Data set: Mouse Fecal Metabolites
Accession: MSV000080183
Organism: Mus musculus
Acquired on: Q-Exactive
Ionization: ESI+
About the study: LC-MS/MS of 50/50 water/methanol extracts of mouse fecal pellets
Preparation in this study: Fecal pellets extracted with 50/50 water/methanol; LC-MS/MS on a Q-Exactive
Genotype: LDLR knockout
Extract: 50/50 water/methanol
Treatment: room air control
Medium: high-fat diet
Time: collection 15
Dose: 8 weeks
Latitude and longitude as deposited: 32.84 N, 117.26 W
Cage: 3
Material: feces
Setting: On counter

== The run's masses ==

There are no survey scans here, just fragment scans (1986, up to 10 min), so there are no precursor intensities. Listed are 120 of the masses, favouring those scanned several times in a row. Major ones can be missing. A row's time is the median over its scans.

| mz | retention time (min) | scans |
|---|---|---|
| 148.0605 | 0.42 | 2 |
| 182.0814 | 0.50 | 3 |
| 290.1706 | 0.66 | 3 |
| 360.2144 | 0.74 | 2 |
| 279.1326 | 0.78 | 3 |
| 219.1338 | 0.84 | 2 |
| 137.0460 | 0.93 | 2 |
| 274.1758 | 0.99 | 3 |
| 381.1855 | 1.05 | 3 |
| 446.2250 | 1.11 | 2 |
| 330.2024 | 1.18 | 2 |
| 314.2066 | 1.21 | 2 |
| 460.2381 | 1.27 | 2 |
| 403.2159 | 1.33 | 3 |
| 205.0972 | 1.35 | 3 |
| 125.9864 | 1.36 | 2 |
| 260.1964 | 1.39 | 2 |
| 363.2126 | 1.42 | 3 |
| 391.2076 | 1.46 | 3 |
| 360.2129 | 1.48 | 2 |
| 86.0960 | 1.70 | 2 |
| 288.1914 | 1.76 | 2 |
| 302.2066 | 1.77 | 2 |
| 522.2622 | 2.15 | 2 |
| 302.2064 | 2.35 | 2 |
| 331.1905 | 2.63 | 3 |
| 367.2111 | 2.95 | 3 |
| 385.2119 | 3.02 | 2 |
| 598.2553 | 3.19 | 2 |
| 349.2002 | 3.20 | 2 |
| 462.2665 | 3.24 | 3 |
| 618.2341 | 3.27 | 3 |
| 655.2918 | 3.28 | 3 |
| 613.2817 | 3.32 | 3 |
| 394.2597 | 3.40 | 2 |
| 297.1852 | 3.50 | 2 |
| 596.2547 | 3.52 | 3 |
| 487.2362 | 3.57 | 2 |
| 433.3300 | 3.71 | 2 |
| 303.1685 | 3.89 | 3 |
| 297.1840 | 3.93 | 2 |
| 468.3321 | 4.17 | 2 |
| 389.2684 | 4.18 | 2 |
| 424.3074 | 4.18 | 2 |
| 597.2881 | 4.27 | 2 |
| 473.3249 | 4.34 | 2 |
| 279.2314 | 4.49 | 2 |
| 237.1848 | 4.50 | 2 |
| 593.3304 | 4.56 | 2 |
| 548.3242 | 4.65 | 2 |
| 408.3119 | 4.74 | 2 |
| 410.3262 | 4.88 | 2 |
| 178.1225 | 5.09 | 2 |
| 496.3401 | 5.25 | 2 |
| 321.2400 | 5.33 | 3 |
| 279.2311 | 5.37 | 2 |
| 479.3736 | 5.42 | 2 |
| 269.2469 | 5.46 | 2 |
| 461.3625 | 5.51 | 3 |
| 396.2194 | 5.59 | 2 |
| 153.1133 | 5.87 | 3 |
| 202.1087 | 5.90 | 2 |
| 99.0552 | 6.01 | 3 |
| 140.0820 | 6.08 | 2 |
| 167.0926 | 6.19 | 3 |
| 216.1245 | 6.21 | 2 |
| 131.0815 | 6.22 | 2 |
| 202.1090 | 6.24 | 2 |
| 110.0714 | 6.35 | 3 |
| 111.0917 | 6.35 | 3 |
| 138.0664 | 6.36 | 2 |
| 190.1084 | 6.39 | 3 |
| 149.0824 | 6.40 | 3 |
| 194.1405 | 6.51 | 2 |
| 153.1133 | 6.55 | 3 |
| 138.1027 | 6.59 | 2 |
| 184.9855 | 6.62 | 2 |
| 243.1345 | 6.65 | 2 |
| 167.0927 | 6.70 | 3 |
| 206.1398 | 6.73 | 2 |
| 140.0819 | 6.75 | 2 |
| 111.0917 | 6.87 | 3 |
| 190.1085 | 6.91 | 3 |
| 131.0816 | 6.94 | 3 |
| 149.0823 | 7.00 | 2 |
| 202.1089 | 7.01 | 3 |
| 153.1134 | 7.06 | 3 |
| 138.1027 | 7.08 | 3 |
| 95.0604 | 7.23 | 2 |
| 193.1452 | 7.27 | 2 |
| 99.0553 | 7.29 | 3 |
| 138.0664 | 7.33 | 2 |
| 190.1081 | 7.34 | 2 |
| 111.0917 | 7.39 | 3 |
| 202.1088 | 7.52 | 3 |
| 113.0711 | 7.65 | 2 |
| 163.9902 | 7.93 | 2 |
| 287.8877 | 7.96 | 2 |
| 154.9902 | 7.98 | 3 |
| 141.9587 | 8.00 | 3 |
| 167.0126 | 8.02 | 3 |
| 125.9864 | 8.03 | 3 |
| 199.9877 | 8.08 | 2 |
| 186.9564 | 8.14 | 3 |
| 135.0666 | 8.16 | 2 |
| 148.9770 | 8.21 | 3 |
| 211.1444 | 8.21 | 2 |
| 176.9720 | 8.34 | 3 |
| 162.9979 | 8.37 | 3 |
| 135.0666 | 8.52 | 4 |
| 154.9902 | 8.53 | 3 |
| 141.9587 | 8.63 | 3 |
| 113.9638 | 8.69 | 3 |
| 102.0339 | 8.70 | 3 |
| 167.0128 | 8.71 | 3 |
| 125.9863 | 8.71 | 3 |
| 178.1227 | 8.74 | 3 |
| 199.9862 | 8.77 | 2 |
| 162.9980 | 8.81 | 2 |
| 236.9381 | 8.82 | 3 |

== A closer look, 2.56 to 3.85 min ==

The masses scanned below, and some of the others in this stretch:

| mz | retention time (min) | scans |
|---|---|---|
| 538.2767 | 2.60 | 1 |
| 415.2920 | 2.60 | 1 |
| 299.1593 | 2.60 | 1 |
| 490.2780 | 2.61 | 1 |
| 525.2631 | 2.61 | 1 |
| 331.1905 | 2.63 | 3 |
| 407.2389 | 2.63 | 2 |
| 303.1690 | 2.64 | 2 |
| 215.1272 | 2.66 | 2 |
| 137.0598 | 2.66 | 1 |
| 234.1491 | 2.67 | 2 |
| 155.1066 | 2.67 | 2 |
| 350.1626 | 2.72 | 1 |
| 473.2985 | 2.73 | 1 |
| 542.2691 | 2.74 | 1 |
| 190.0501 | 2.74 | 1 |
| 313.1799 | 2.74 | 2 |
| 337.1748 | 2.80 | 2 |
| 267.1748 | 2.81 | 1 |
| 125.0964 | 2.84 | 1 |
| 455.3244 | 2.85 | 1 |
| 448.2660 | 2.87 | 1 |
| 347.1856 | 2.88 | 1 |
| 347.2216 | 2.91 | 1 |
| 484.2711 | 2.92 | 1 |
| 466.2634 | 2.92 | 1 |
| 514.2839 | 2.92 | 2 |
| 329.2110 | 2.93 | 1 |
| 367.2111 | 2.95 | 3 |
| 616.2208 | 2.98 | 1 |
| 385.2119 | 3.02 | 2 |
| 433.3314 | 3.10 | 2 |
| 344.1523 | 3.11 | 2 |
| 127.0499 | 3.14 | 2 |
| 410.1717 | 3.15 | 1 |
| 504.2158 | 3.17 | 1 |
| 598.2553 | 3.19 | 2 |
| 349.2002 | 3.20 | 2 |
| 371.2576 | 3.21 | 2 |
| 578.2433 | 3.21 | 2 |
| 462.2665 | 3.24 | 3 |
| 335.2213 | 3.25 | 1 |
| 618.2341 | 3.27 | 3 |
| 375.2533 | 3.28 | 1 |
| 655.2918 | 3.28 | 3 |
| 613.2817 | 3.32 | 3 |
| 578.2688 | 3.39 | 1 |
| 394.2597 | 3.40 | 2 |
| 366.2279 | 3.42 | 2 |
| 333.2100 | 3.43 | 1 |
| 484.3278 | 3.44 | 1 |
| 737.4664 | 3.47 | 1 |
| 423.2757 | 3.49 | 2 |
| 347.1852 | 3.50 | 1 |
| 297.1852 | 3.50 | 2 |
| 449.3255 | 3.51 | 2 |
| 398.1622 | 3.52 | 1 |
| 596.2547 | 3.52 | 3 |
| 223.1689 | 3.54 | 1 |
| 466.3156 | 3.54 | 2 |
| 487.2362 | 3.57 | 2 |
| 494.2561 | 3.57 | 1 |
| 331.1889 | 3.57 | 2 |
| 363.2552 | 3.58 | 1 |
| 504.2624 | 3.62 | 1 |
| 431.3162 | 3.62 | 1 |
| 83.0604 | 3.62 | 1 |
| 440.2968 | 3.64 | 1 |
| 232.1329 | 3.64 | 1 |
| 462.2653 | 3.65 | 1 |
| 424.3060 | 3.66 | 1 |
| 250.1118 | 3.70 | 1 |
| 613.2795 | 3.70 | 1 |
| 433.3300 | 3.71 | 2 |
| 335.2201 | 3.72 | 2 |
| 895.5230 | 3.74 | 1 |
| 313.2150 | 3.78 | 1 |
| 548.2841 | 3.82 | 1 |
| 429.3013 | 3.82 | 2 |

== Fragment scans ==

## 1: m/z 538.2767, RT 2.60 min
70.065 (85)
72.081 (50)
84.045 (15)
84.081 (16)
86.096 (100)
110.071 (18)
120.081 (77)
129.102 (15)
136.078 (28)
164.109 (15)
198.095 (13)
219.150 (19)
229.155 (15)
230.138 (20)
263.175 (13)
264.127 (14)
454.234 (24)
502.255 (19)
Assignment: Mass differences fit 2 H2O to 502.255. Small ions: 120.081 C8H10N+, 86.096 C5H12N+, 84.081 C5H10N+, 84.045 C4H6NO+, 72.081 C4H10N+, 70.065 C4H8N+. Often a marker: 120.081 (phenylalanine immonium), 86.096 (leucine or isoleucine immonium), 84.081 (lysine or pipecolate immonium); isomers are possible.

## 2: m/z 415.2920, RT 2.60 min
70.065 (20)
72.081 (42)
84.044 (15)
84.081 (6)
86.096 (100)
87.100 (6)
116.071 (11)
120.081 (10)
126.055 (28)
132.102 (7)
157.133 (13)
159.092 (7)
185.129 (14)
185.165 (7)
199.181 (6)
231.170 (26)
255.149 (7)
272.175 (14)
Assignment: Likely formula C20H38N4O5 ([M+H]+, ion C20H39N4O5+). (p = 0.94).
Fragment ions:
- m/z 70.065 C4H8N+
- m/z 72.081 C4H10N+
- m/z 84.044 C4H6NO+
- m/z 84.081 C5H10N+
- m/z 86.096 C5H12N+
- m/z 116.071 C5H10NO2+
- m/z 120.081 C8H10N+
- m/z 126.055 C6H8NO2+
- m/z 132.102 C6H14NO2+
- m/z 157.133 C8H17N2O+
- m/z 159.092 C10H11N2+
- m/z 185.129 C9H17N2O2+
- m/z 185.165 C10H21N2O+
- m/z 199.181 C11H23N2O+
- m/z 231.170 C11H23N2O3+ loss of C9H16N2O2

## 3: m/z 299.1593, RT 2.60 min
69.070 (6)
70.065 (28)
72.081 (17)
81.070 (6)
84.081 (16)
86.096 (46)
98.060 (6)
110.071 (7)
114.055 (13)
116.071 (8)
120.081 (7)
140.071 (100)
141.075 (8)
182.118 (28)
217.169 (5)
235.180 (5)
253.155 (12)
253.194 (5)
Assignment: Likely formula C14H22N2O5 ([M+H]+, ion C14H23N2O5+). (p = 0.92).
Fragment ions:
- m/z 69.070 C5H9+
- m/z 70.065 C4H8N+
- m/z 72.081 C4H10N+
- m/z 81.070 C6H9+
- m/z 84.081 C5H10N+
- m/z 86.096 C5H12N+
- m/z 98.060 C5H8NO+
- m/z 114.055 C5H8NO2+ loss of C9H15NO3
- m/z 116.071 C5H10NO2+ loss of C9H13NO3
- m/z 120.081 C8H10N+ loss of C6H13NO5
- m/z 140.071 C7H10NO2+ loss of C7H13NO3
- m/z 182.118 C10H16NO2+ loss of C4H7NO3
- m/z 253.155 C13H21N2O3+ loss of CH2O2

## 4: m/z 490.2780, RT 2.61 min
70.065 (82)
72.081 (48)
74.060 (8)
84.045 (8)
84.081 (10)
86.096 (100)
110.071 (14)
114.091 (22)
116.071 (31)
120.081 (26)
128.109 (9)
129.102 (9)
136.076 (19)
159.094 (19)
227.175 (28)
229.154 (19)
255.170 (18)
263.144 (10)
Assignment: Likely formula C22H39N3O9 ([M+H]+, ion C22H40N3O9+). A better scan would help confirm this. (p = 0.87).
Fragment ions:
- m/z 70.065 C4H8N+
- m/z 72.081 C4H10N+
- m/z 74.060 C3H8NO+
- m/z 84.045 C4H6NO+
- m/z 84.081 C5H10N+
- m/z 86.096 C5H12N+
- m/z 110.071 C5H8N3+
- m/z 114.091 C6H12NO+
- m/z 116.071 C5H10NO2+
- m/z 120.081 C8H10N+
- m/z 129.102 C6H13N2O+
- m/z 136.076 C8H10NO+
- m/z 227.175 C12H23N2O2+
- m/z 229.154 C11H21N2O3+
- m/z 255.170 C13H23N2O3+
- m/z 263.144 C19H19O+

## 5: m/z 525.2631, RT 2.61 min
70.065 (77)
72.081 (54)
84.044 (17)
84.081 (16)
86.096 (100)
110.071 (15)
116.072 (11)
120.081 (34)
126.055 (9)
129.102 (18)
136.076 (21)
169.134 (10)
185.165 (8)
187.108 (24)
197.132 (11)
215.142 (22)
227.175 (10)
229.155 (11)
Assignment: Ranked ion formulas (unconfirmed): C26H41N2O7S+ 0.10. Small ions: 120.081 C8H10N+, 116.072 C5H10NO2+, 86.096 C5H12N+, 84.081 C5H10N+, 84.044 C4H6NO+, 72.081 C4H10N+, 70.065 C4H8N+. Often a marker: 120.081 (phenylalanine immonium), 86.096 (leucine or isoleucine immonium), 84.081 (lysine or pipecolate immonium); isomers are possible.

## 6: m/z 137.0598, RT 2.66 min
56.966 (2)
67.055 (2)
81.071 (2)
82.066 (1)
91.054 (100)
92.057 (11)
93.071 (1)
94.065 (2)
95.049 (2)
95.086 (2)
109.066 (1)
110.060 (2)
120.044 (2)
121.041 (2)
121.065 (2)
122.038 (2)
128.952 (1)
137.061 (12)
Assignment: Likely formula C8H8O2 ([M+H]+, ion C8H9O2+). (p = 0.84).
Fragment ions:
- m/z 91.054 C7H7+ loss of CH2O2
- m/z 137.061 precursor
Possible structures for C8H8O2 [M+H]+ (probability):
- Phenylacetic acid, O=C(O)Cc1ccccc1, p=0.18
- not listed, p=0.82

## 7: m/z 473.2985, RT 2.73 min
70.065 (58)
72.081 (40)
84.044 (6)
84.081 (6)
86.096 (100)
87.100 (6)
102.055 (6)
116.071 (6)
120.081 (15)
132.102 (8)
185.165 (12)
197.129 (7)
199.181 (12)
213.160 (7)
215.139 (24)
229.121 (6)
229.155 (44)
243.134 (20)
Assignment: The ion is C22H41N4O7+. (p = 0.92).
Fragment ions:
- m/z 70.065 C4H8N+
- m/z 72.081 C4H10N+
- m/z 84.044 C4H6NO+
- m/z 84.081 C5H10N+
- m/z 86.096 C5H12N+
- m/z 102.055 C4H8NO2+
- m/z 116.071 C5H10NO2+
- m/z 120.081 C8H10N+
- m/z 132.102 C6H14NO2+
- m/z 185.165 C10H21N2O+
- m/z 197.129 C10H17N2O2+
- m/z 199.181 C11H23N2O+
- m/z 213.160 C11H21N2O2+
- m/z 215.139 C10H19N2O3+
- m/z 229.155 C11H21N2O3+
- m/z 243.134 C11H19N2O4+

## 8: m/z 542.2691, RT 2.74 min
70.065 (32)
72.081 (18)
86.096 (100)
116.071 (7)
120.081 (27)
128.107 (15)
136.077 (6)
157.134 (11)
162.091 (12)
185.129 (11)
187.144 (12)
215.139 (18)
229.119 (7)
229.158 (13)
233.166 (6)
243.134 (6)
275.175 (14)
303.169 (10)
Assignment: Small ions: 120.081 C8H10N+, 116.071 C5H10NO2+, 86.096 C5H12N+, 72.081 C4H10N+, 70.065 C4H8N+. Often a marker: 120.081 (phenylalanine immonium), 86.096 (leucine or isoleucine immonium), 70.065 (proline immonium); isomers are possible.

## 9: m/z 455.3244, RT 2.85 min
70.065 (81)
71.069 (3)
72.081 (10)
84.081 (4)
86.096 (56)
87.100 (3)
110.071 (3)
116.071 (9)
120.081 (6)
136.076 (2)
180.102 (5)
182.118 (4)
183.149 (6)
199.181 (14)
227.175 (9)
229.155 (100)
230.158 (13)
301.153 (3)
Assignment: The ion is C23H43N4O5+. (p = 1.00).
Fragment ions:
- m/z 70.065 C4H8N+
- m/z 72.081 C4H10N+
- m/z 86.096 C5H12N+
- m/z 116.071 C5H10NO2+
- m/z 120.081 C8H10N+
- m/z 180.102 C10H14NO2+
- m/z 182.118 C10H16NO2+
- m/z 183.149 C10H19N2O+
- m/z 199.181 C11H23N2O+
- m/z 227.175 C12H23N2O2+
- m/z 229.155 C11H21N2O3+

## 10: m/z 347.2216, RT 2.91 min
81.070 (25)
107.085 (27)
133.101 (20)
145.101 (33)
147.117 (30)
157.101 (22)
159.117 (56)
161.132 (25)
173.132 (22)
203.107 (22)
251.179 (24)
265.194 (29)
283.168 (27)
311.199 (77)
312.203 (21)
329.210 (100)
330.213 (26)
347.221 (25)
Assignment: The ion is C21H31O4+. (p = 1.00). Class: Steroids and steroid derivatives.
Fragment ions:
- m/z 81.070 C6H9+
- m/z 107.085 C8H11+
- m/z 133.101 C10H13+
- m/z 145.101 C11H13+
- m/z 147.117 C11H15+
- m/z 157.101 C12H13+ loss of C9H18O4
- m/z 159.117 C12H15+ loss of C9H16O4
- m/z 161.132 C12H17+ loss of C9H14O4
- m/z 173.132 C13H17+ loss of C8H14O4
- m/z 203.107 C13H15O2+ loss of C8H16O2
- m/z 251.179 C19H23+
- m/z 265.194 C20H25+
- m/z 283.168 C19H23O2+
- m/z 311.199 C21H27O2+ loss of 2 H2O
- m/z 329.210 C21H29O3+ loss of H2O
- m/z 347.221 precursor
Possible structures for C21H30O4 [M+H]+ (probability):
- CC12CCC(O)CC1=CCC1C2CCC2(C)C1CC1OC12C(=O)CO, p=0.22
- CC1OC(=O)C23CCC4C(CC=C5CC(O)CCC54C)C2(O)CCC13, p=0.06
- not listed, p=0.72

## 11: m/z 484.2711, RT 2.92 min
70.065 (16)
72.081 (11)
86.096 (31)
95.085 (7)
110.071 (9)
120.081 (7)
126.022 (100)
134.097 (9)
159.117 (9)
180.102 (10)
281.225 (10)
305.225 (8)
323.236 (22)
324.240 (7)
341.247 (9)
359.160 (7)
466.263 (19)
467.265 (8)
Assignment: Likely formula C25H41NO6S ([M+H]+, ion C25H42NO6S+). (p = 0.80). Class: Steroids and steroid derivatives.
Fragment ions:
- m/z 70.065 C4H8N+
- m/z 72.081 C4H10N+
- m/z 86.096 C5H12N+
- m/z 95.085 C7H11+
- m/z 120.081 C8H10N+
- m/z 126.022 C2H8NO3S+
- m/z 134.097 C9H12N+
- m/z 159.117 C12H15+
- m/z 180.102 C10H14NO2+
- m/z 281.225 C21H29+
- m/z 305.225 C23H29+
- m/z 323.236 C23H31O+
- m/z 341.247 C23H33O2+
- m/z 466.263 C25H40NO5S+ loss of H2O

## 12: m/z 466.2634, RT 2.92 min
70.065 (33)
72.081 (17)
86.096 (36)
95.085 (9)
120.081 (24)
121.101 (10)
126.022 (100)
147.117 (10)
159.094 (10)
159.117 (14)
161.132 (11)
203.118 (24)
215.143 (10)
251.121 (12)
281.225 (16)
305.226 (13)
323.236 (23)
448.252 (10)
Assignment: Elutes with scan 11, and the two masses fit one molecule, C25H41NO6S, as [M+H]+ there and [M+H-H2O]+ here. So this ion is probably C25H40NO5S+.
Fragment ions:
- m/z 70.065 C4H8N+
- m/z 72.081 C4H10N+
- m/z 86.096 C5H12N+
- m/z 95.085 C7H11+
- m/z 120.081 C8H10N+
- m/z 121.101 C9H13+
- m/z 126.022 C2H8NO3S+
- m/z 147.117 C11H15+
- m/z 159.117 C12H15+
- m/z 161.132 C12H17+
- m/z 215.143 C15H19O+
- m/z 281.225 C21H29+ loss of C4H11NO5S
- m/z 305.226 C23H29+
- m/z 323.236 C23H31O+
- m/z 448.252 C25H38NO4S+ loss of H2O

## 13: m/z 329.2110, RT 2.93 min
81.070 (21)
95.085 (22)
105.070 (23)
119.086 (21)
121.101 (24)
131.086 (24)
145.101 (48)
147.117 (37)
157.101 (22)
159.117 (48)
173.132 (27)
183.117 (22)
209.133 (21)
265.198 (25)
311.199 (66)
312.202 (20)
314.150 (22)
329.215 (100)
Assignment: Formula only (level 4): ion C21H29O3+; adduct uncertain.
Fragment ions:
- m/z 81.070 C6H9+
- m/z 95.085 C7H11+
- m/z 105.070 C8H9+
- m/z 119.086 C9H11+
- m/z 121.101 C9H13+
- m/z 131.086 C10H11+ loss of C11H18O3
- m/z 145.101 C11H13+ loss of C10H16O3
- m/z 147.117 C11H15+ loss of C10H14O3
- m/z 157.101 C12H13+ loss of C9H16O3
- m/z 159.117 C12H15+ loss of C9H14O3
- m/z 173.132 C13H17+ loss of C8H12O3
- m/z 183.117 C14H15+ loss of C7H14O3
- m/z 209.133 C16H17+ loss of C5H12O3
- m/z 311.199 C21H27O2+ loss of H2O
- m/z 329.215 precursor

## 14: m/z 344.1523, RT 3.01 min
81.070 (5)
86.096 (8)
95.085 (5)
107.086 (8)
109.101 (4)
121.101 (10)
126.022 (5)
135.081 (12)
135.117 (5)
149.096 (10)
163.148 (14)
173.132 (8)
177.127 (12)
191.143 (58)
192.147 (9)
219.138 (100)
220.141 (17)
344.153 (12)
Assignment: The ion is C16H26NO5S+. (p = 0.92).
Fragment ions:
- m/z 81.070 C6H9+
- m/z 86.096 C5H12N+
- m/z 95.085 C7H11+
- m/z 107.086 C8H11+
- m/z 109.101 C8H13+
- m/z 121.101 C9H13+
- m/z 126.022 C2H8NO3S+
- m/z 135.081 C9H11O+
- m/z 135.117 C10H15+
- m/z 149.096 C10H13O+ loss of C6H13NO4S
- m/z 163.148 C12H19+ loss of C4H7NO5S
- m/z 173.132 C13H17+ loss of C3H9NO5S
- m/z 177.127 C12H17O+ loss of C4H9NO4S
- m/z 191.143 C13H19O+ loss of C3H7NO4S
- m/z 219.138 C14H19O2+ loss of C2H7NO3S
- m/z 344.153 precursor

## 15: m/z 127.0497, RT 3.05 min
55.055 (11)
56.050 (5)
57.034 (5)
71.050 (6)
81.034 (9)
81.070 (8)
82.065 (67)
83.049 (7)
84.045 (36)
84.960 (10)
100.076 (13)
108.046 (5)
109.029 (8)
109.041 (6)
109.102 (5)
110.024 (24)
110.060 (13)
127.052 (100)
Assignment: Mass differences fit NH3 to 110.024, HNCO to 84.045. Small ions: 110.024 C5H4NO2+, 84.045 C4H6NO+, 71.050 C4H7O+, 57.034 C3H5O+, 56.050 C3H6N+, 55.055 C4H7+. Often a marker: 84.045 (glutamate or glutamine fragment); isomers are possible.

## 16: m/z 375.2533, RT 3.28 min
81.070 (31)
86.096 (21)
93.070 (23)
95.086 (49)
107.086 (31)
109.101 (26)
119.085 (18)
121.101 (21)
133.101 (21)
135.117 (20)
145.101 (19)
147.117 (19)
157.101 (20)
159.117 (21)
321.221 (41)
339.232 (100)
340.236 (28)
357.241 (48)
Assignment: Mass differences fit H2O to 357.241, 2 H2O to 339.232, 3 H2O to 321.221. Small ions: 159.117 C12H15+, 157.101 C12H13+, 147.117 C11H15+, 145.101 C11H13+, 135.117 C10H15+, 133.101 C10H13+, 121.101 C9H13+, 119.085 C9H11+, 109.101 C8H13+, 107.086 C8H11+, 95.086 C7H11+, 93.070 C7H9+, 86.096 C5H12N+, 81.070 C6H9+. Often a marker: 86.096 (leucine or isoleucine immonium); isomers are possible.

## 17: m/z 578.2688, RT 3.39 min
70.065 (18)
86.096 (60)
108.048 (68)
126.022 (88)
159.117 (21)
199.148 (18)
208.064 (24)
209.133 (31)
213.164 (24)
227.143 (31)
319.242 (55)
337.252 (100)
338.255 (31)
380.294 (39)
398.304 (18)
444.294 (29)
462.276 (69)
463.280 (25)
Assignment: Small ions: 159.117 C12H15+, 86.096 C5H12N+, 70.065 C4H8N+. Often a marker: 86.096 (leucine or isoleucine immonium), 70.065 (proline immonium); isomers are possible.

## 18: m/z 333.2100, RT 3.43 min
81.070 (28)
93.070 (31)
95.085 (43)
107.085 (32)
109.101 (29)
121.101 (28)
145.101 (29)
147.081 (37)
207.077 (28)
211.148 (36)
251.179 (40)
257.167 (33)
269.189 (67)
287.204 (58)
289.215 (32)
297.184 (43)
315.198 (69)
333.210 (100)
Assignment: Mass differences fit CH2O2 to 287.204. Small ions: 145.101 C11H13+, 121.101 C9H13+, 109.101 C8H13+, 107.085 C8H11+, 95.085 C7H11+, 93.070 C7H9+, 81.070 C6H9+.

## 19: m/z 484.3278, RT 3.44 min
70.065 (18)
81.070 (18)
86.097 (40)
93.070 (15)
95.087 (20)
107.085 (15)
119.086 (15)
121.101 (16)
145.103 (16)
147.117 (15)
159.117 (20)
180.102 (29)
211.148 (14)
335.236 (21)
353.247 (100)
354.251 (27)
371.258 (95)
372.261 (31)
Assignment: Tentative composition C26H46NO7+. Another ion of the same compound would help confirm this. (p = 0.89).
Fragment ions:
- m/z 70.065 C4H8N+
- m/z 81.070 C6H9+
- m/z 86.097 C5H12N+
- m/z 93.070 C7H9+
- m/z 95.087 C7H11+
- m/z 107.085 C8H11+
- m/z 119.086 C9H11+
- m/z 121.101 C9H13+
- m/z 147.117 C11H15+
- m/z 159.117 C12H15+
- m/z 180.102 C10H14NO2+
- m/z 211.148 C16H19+
- m/z 335.236 C24H31O+
- m/z 353.247 C24H33O2+
- m/z 371.258 C24H35O3+

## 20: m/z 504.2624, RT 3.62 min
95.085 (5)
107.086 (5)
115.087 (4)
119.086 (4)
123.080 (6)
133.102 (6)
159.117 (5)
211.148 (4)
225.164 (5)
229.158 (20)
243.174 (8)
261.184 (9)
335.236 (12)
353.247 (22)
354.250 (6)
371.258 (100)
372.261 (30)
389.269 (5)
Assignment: The ion is C24H42NO8S+.

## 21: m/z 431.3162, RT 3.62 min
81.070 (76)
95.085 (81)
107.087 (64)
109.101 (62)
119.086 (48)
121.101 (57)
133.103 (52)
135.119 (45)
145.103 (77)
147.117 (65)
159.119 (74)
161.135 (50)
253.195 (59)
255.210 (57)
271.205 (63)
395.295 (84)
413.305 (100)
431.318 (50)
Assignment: Mass differences fit H2O to 413.305, 2 H2O to 395.295. Small ions: 147.117 C11H15+, 121.101 C9H13+, 119.086 C9H11+, 109.101 C8H13+, 107.087 C8H11+, 95.085 C7H11+, 81.070 C6H9+.

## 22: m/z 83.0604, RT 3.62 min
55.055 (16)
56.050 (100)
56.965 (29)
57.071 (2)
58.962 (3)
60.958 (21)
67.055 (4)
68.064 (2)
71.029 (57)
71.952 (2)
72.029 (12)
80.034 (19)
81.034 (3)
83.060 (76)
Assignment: The ion is C4H7N2+. A better scan would help confirm this.

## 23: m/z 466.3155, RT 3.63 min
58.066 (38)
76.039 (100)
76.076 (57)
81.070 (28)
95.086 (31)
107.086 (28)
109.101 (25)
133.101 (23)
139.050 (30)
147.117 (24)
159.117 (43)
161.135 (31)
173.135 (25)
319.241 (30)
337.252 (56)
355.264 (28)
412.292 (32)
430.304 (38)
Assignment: Likely glycohyocholic acid, CC(CCC(=O)NCC(=O)O)C1CCC2C3C(O)C(O)C4CC(O)CCC4(C)C3CCC12C or a close isomer (C26H43NO6, [M+H]+). A better scan would help confirm this. (p = 0.78).
Fragment ions:
- m/z 58.066 C3H8N+
- m/z 76.039 C2H6NO2+
- m/z 76.076 C3H10NO+
- m/z 81.070 C6H9+
- m/z 95.086 C7H11+
- m/z 107.086 C8H11+
- m/z 109.101 C8H13+
- m/z 133.101 C10H13+
- m/z 147.117 C11H15+
- m/z 159.117 C12H15+
- m/z 319.241 C24H31+
- m/z 337.252 C24H33O+
- m/z 355.264 C24H35O2+
Possible structures for C26H43NO6 [M+H]+ (probability):
- glycohyocholic acid, CC(CCC(=O)NCC(=O)O)C1CCC2C3C(O)C(O)C4CC(O)CCC4(C)C3CCC12C, p=0.24
- CC(CCC(=O)NCC(=O)O)C1CCC2C3CC(O)C4(O)CC(O)CCC4(C)C3CCC12C, p=0.03
- CC(CCC(=O)NCC(=O)O)C1CCC2C3(O)CCC4CC(O)CCC4(C)C3CC(O)C12C, p=0.03
- not listed, p=0.70

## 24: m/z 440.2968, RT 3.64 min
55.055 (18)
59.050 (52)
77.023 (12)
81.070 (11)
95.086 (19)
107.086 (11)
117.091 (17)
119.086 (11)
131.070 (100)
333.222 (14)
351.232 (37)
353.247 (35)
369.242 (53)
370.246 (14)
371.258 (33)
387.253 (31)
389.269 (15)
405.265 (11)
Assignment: Likely formula C24H38O6 ([M+NH4]+, ion C24H42NO6+). A better scan would help confirm this. (p = 0.72).
Fragment ions:
- m/z 55.055 C4H7+
- m/z 59.050 C3H7O+
- m/z 77.023 C2H5O3+
- m/z 81.070 C6H9+
- m/z 95.086 C7H11+
- m/z 107.086 C8H11+
- m/z 117.091 C6H13O2+
- m/z 119.086 C9H11+
- m/z 131.070 C6H11O3+
- m/z 351.232 C24H31O2+
- m/z 369.242 C24H33O3+
- m/z 387.253 C24H35O4+ loss of 2 H2O + NH3
- m/z 405.265 C24H37O5+ loss of H2O + NH3

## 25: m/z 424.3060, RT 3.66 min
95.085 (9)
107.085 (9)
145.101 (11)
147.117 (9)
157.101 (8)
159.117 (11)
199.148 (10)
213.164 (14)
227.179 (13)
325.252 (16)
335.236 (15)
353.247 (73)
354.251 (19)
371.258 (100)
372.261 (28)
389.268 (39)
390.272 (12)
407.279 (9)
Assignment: Likely 3-alpha-7-beta-12-keto, CC(CCC(=O)O)C1CCC2C3C(O)CC4CC(O)CCC4(C)C3CC(=O)C12C or a close isomer (C24H38O5, [M+NH4]+). (p = 0.85). Class: Steroids and steroid derivatives.
Fragment ions:
- m/z 95.085 C7H11+
- m/z 107.085 C8H11+
- m/z 145.101 C11H13+
- m/z 147.117 C11H15+
- m/z 157.101 C12H13+
- m/z 159.117 C12H15+
- m/z 199.148 C15H19+
- m/z 213.164 C16H21+
- m/z 227.179 C17H23+
- m/z 325.252 C23H33O+
- m/z 335.236 C24H31O+
- m/z 353.247 C24H33O2+
- m/z 371.258 C24H35O3+ loss of 2 H2O + NH3
- m/z 389.268 C24H37O4+ loss of H2O + NH3
- m/z 407.279 C24H39O5+ loss of NH3
Possible structures for C24H38O5 [M+NH4]+ (probability):
- 3-alpha-7-beta-12-keto, CC(CCC(=O)O)C1CCC2C3C(O)CC4CC(O)CCC4(C)C3CC(=O)C12C, p=0.47
- CC(CCC(=O)O)C1CCC2C3C(=O)C(O)C4CC(O)CCC4(C)C3CCC12C, p=0.05
- 3alpha,12beta-Dihydroxy-11-oxo-5beta-cholan-24-oic Acid, CC(CCC(=O)O)C1CCC2C3CCC4CC(O)CCC4(C)C3C(=O)C(O)C12C, p=0.04
- CC(CCC(=O)O)C1CCC2C3OC(=O)CC4CC(O)CCC4(C)C3CCC12C, p=0.03
- CC(CCC(=O)O)C1CC(=O)C2C3CCC4CC(O)CCC4(C)C3CC(O)C12C, p=0.03
- not listed, p=0.38

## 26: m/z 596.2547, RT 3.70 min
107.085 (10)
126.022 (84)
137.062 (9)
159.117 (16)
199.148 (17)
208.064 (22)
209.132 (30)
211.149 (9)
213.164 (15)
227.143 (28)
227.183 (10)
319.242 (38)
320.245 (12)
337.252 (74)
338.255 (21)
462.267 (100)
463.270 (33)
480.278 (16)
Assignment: Tentatively 3-Sulfocholyltaurine, CC(CCC(=O)NCCS(=O)(=O)O)C1CCC2C3C(O)CC4CC(OS(=O)(=O)O)CCC4(C)C3CC(O)C12C or a related isomer (C26H45NO10S2, [M+H]+). (p = 0.52).
Fragment ions:
- m/z 107.085 C8H11+
- m/z 126.022 C2H8NO3S+
- m/z 159.117 C12H15+
- m/z 199.148 C15H19+
- m/z 208.064 C7H14NO4S+
- m/z 209.132 C16H17+
- m/z 211.149 C16H19+
- m/z 213.164 C16H21+
- m/z 227.143 C16H19O+
- m/z 227.183 C14H27S+
- m/z 319.242 C24H31+
- m/z 337.252 C24H33O+
Possible structures for C26H45NO10S2 [M+H]+ (probability):
- 3-Sulfocholyltaurine, CC(CCC(=O)NCCS(=O)(=O)O)C1CCC2C3C(O)CC4CC(OS(=O)(=O)O)CCC4(C)C3CC(O)C12C, p=0.40
- CC(CCC(=O)NCCS(=O)(=O)O)C1CCC2C3C(OS(=O)(=O)O)CC4CC(O)CCC4(C)C3CC(O)C12C, p=0.13
- CC(CCC(=O)NCCS(=O)(=O)O)C1CCC2C3C(OS(=O)(=O)O)C(O)C4CC(O)CCC4(C)C3CCC12C, p=0.06
- not listed, p=0.41

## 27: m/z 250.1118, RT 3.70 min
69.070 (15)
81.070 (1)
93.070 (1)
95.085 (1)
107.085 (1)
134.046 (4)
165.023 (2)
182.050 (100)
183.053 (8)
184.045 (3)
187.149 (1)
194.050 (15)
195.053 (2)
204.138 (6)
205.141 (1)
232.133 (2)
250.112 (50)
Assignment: [M+H]+ of C11H15N5S; best candidate, uncertain: N-(3-methylbut-2-enyl)-2-methylsulfanyl-7H-purin-6-amine, CSc1nc(NCC=C(C)C)c2[nH]cnc2n1. (p = 0.69).
Fragment ions:
- m/z 69.070 C5H9+ loss of C6H7N5S
- m/z 182.050 C6H8N5S+ loss of C5H8
- m/z 194.050 C7H8N5S+ loss of C4H8
- m/z 250.112 precursor
Possible structures for C11H15N5S [M+H]+ (probability):
- N-(3-methylbut-2-enyl)-2-methylsulfanyl-7H-purin-6-amine, CSc1nc(NCC=C(C)C)c2[nH]cnc2n1, p=0.69
- not listed, p=0.31

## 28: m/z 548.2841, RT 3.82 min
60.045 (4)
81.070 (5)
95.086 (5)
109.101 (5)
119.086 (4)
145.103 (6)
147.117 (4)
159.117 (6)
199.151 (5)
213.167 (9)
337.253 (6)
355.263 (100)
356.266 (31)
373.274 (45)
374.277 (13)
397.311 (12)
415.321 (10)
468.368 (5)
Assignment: Tentative composition C26H46NO9S+. The call may need more than this one scan. (p = 0.63).
Fragment ions:
- m/z 60.045 C2H6NO+
- m/z 81.070 C6H9+
- m/z 95.086 C7H11+
- m/z 109.101 C8H13+
- m/z 119.086 C9H11+
- m/z 145.103 C8H17S+
- m/z 147.117 C11H15+
- m/z 159.117 C12H15+
- m/z 199.151 C12H23S+
- m/z 213.167 C13H25S+
- m/z 337.253 C24H33O+
- m/z 355.263 C24H35O2+
- m/z 373.274 C24H37O3+
- m/z 397.311 C24H45O2S+ loss of C2HNO7

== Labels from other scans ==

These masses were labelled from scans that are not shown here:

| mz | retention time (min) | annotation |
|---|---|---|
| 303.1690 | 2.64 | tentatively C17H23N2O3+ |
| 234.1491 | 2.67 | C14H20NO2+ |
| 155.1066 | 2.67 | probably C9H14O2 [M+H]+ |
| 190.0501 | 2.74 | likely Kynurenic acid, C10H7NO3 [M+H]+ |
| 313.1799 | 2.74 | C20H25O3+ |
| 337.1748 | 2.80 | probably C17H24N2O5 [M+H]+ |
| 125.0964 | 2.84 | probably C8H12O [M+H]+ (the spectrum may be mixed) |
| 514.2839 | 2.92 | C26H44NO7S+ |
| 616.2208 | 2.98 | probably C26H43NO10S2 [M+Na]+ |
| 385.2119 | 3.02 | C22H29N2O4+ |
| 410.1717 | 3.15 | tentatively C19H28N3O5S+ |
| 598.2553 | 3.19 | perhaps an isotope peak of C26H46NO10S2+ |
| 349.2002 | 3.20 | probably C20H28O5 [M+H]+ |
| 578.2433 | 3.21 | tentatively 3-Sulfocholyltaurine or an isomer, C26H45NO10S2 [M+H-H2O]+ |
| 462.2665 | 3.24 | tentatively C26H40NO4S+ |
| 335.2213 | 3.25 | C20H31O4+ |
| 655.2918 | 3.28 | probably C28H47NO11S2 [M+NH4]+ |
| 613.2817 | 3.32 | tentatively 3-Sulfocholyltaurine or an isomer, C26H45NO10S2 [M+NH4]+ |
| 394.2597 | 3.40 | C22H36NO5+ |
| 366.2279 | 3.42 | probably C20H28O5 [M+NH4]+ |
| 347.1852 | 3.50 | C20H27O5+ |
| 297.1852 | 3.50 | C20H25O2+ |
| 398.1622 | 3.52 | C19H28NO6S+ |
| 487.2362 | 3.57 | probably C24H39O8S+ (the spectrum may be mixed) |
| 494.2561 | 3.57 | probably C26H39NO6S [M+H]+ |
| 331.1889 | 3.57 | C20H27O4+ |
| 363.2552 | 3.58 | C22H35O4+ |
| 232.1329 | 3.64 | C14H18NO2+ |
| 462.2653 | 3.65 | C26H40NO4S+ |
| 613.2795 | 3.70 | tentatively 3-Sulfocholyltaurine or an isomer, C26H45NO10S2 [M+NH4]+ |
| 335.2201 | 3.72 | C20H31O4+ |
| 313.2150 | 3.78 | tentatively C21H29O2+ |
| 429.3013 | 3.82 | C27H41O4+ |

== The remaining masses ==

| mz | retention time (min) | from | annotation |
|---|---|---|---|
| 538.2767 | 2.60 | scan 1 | unassigned |
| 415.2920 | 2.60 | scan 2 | probably C20H38N4O5 [M+H]+ |
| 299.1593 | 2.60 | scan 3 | probably C14H22N2O5 [M+H]+ |
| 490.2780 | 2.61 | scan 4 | probably C22H39N3O9 [M+H]+ |
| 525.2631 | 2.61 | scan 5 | unassigned |
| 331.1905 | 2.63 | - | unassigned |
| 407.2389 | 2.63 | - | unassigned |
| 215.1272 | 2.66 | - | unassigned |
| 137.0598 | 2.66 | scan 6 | probably C8H8O2 [M+H]+ |
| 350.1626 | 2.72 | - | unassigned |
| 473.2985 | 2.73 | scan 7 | C22H41N4O7+ |
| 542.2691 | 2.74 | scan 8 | unassigned |
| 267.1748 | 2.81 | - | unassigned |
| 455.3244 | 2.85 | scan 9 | C23H43N4O5+ |
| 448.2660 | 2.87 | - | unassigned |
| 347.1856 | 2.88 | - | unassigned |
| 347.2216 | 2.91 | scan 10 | C21H31O4+ |
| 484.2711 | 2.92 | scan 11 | probably C25H41NO6S [M+H]+ |
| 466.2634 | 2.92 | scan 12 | C25H40NO5S+ |
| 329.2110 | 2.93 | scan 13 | C21H29O3+ |
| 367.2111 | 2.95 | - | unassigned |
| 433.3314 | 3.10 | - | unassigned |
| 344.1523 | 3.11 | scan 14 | C16H26NO5S+ |
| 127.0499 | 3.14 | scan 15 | unassigned |
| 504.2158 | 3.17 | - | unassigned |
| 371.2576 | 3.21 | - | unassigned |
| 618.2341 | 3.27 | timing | probably [M+Na]+ of the molecule that gives 613.2817 (tentatively 3-Sulfocholyltaurine or an isomer) |
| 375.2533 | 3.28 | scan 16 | unassigned |
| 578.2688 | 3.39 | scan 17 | unassigned |
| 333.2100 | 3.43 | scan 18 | unassigned |
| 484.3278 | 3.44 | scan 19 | tentatively C26H46NO7+ |
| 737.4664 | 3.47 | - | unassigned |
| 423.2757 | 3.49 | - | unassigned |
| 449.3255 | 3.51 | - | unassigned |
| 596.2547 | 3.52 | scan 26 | tentatively 3-Sulfocholyltaurine or an isomer, C26H45NO10S2 [M+H]+ |
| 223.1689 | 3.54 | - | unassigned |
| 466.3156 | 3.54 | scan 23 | likely glycohyocholic acid or an isomer, C26H43NO6 [M+H]+ |
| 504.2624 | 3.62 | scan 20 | probably C24H42NO8S+ |
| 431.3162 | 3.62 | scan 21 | unassigned |
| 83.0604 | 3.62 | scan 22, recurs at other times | probably C4H7N2+ (perhaps background, or a peak's tail) |
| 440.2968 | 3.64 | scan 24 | probably C24H38O6 [M+NH4]+ |
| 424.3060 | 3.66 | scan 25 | likely 3-alpha-7-beta-12-keto or an isomer, C24H38O5 [M+NH4]+ |
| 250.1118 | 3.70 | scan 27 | tentatively N-(3-methylbut-2-enyl)-2-methylsulfanyl-7H-purin-6-amine, C11H15N5S [M+H]+ |
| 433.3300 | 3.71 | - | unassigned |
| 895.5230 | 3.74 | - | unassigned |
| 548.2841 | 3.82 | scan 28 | tentatively C26H46NO9S+ |

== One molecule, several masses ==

- At 3.32 min, 2 masses probably come from one molecule, tentatively 3-Sulfocholyltaurine or an isomer (C26H45NO10S2): 613.2817 [M+NH4]+ and 618.2341 [M+Na]+.